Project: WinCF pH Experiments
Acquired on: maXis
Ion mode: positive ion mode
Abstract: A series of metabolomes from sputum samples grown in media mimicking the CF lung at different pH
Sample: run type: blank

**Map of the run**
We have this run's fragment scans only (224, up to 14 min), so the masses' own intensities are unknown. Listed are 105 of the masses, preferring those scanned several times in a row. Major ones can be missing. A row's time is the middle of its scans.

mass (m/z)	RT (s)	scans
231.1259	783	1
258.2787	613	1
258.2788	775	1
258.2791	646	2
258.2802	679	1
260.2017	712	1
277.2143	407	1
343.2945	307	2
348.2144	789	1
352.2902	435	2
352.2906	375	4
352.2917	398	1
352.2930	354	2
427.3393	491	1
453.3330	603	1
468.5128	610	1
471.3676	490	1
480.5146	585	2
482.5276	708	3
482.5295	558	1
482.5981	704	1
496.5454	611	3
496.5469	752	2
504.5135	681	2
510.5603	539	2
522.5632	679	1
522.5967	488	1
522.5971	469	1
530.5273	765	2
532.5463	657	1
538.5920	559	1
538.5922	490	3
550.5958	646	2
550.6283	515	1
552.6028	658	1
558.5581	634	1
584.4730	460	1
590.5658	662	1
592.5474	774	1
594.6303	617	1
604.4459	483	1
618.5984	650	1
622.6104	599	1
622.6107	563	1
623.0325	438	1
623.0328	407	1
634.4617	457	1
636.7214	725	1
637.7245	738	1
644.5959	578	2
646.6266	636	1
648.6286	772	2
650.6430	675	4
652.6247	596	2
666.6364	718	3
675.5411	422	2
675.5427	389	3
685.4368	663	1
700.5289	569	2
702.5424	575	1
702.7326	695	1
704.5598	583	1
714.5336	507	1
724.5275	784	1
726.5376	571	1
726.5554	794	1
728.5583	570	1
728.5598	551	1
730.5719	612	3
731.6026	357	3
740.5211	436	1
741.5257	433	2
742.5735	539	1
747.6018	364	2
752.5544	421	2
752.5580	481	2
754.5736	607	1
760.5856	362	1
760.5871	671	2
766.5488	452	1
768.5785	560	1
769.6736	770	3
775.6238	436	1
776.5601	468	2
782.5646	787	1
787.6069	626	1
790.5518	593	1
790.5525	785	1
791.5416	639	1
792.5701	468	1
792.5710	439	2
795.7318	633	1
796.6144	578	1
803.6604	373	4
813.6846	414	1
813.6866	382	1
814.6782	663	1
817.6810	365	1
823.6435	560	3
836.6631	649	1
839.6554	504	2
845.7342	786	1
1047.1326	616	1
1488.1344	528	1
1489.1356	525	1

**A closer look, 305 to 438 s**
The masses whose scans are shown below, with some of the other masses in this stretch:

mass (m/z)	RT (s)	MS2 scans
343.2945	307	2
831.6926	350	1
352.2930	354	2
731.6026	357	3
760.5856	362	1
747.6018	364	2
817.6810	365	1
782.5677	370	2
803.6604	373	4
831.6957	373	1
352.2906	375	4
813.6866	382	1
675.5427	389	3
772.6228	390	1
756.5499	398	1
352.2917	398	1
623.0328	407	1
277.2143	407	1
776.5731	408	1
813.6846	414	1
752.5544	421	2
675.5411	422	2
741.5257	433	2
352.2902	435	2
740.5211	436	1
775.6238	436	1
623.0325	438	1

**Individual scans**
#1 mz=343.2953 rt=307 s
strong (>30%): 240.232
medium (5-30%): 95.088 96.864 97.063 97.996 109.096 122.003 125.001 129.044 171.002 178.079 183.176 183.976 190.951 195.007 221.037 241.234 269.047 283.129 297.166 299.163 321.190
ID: The ion is C19H39N2O3+.

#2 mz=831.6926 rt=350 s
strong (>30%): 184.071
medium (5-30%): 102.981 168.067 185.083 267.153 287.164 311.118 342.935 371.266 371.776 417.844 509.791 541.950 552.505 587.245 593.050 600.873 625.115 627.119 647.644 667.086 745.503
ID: Best ion formula, uncertain: C47H96N2O7P+. This scan alone may not settle the call.

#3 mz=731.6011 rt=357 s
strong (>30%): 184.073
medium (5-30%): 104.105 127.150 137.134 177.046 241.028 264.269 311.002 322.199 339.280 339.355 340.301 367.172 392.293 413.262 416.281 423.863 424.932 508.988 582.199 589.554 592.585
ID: Best ion formula, uncertain: C41H84N2O6P+. This scan alone may not settle the call. Confidence 0.88.

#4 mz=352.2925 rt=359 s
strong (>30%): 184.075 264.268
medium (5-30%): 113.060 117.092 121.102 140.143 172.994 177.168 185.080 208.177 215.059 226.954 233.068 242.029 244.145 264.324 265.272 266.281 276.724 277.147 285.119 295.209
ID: Low-mass fragments fit 140.143 C9H18N+, 121.102 C9H13+, 117.092 C6H13O2+. No confident formula. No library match.

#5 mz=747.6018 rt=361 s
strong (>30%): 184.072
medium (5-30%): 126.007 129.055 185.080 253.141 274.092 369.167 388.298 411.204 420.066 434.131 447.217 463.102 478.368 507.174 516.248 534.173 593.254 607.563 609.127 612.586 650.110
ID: Best ion formula, uncertain: C41H84N2O7P+. Confidence 0.80.

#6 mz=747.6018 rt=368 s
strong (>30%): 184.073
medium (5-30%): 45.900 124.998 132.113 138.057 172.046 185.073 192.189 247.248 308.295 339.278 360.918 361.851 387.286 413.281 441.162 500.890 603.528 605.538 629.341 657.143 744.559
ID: Best ion formula, uncertain: C41H84N2O7P+. Confidence 0.74.

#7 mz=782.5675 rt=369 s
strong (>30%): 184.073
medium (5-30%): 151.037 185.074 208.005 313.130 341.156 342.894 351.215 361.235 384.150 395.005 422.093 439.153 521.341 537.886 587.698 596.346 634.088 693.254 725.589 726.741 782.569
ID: Likely the lipid PC 36:4 (C44H80NO8P, [M+H]+). Confidence 0.74.

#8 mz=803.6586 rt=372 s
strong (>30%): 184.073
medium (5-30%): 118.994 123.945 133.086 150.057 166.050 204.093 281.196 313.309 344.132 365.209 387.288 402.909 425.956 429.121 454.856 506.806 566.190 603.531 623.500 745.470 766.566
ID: Best ion formula, uncertain: C45H92N2O7P+.

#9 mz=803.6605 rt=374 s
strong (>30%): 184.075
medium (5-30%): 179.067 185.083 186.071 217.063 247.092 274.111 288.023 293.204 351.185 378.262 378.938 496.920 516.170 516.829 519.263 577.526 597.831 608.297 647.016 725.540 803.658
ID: Best ion formula, uncertain: C45H92N2O7P+.

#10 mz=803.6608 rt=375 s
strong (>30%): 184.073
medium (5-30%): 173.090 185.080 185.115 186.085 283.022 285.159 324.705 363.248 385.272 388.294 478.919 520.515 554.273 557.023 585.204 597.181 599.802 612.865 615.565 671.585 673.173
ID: Best ion formula, uncertain: C45H92N2O7P+.

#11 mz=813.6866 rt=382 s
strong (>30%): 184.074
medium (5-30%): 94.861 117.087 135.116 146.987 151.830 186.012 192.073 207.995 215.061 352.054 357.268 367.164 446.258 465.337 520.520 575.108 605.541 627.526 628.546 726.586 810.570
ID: Likely the lipid SM 42:2;O2 (C47H93N2O6P, [M+H]+). Confidence 0.75.

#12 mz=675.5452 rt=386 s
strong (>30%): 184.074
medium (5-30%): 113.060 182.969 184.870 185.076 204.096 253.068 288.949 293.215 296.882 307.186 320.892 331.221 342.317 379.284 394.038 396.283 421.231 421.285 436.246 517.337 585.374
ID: Level 3: SM 32:1;O2 | C37H75N2O6P | [M+H]+.

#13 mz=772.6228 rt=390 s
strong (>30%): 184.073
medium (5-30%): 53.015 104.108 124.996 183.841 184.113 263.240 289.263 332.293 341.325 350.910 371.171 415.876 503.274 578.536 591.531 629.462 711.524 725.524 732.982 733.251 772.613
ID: Lipid: PC O-36:2 (C44H86NO7P, [M+H]+).

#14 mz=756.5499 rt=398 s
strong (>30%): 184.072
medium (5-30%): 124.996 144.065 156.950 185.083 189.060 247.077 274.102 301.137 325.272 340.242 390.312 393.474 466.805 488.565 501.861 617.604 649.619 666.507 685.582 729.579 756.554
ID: Likely the lipid PC 34:3 (C42H78NO8P, [M+H]+). Confidence 0.74.

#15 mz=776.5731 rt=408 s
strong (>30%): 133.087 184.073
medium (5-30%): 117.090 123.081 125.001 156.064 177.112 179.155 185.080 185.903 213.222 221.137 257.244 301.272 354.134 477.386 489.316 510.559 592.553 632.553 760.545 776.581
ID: Low-mass fragments fit 133.087 C6H13O3+. Possible markers: 133.087 (polyethylene glycol unit). No confident formula. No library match.

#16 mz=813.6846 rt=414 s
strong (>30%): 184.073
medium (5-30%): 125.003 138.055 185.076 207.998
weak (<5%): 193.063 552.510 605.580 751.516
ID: Likely the lipid SM 42:2;O2 (C47H93N2O6P, [M+H]+). Confidence 0.81.

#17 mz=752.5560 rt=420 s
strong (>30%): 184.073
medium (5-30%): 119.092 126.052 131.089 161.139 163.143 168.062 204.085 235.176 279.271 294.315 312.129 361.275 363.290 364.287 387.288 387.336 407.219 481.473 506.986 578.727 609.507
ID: Best ion formula, uncertain: C43H79NO7P+.

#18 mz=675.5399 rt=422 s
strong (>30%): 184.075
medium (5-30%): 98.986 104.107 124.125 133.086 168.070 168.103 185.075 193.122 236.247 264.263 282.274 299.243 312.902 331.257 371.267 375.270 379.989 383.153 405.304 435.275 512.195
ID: Likely the lipid SM 32:1;O2 (C37H75N2O6P, [M+H]+). This scan alone may not settle the call. Confidence 0.75.

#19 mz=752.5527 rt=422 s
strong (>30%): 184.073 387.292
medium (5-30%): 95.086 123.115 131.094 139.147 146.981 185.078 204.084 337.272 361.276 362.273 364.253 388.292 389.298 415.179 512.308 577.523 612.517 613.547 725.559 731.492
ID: Low-mass fragments fit 139.147 C10H19+, 95.086 C7H11+. No confident formula. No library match.

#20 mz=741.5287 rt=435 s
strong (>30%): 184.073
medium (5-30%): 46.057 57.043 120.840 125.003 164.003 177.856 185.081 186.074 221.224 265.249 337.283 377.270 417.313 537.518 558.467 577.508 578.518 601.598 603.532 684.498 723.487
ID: Best ion formula, uncertain: C41H75NO8P+. The selected precursor is its M+1 isotope peak. Confidence 0.70.

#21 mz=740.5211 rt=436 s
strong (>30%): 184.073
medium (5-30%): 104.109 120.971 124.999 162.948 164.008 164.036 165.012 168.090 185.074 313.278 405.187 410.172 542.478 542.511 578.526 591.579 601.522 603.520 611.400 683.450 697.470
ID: Best ion formula, uncertain: C41H75NO8P+. Confidence 0.81. Class: Glycerophospholipids.

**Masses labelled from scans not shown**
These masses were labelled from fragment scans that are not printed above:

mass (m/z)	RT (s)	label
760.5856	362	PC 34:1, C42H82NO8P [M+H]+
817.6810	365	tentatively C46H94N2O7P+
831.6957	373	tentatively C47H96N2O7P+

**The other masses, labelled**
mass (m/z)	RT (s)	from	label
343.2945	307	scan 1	probably C19H39N2O3+
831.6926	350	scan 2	tentatively C47H96N2O7P+
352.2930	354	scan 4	unlabelled
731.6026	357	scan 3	tentatively C41H84N2O6P+
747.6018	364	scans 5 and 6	tentatively C41H84N2O7P+
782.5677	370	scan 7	likely PC 36:4, C44H80NO8P [M+H]+
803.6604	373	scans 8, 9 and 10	tentatively C45H92N2O7P+
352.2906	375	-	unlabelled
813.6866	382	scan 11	likely SM 42:2;O2, C47H93N2O6P [M+H]+
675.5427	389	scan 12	SM 32:1;O2, C37H75N2O6P [M+H]+
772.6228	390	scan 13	PC O-36:2, C44H86NO7P [M+H]+
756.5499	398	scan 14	likely PC 34:3, C42H78NO8P [M+H]+
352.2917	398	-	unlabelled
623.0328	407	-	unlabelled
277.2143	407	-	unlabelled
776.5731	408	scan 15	unlabelled
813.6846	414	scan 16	likely SM 42:2;O2, C47H93N2O6P [M+H]+
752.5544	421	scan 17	tentatively C43H79NO7P+
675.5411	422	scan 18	likely SM 32:1;O2, C37H75N2O6P [M+H]+
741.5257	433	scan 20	perhaps an isotope peak of C41H75NO8P+
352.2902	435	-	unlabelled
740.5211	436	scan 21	tentatively C41H75NO8P+
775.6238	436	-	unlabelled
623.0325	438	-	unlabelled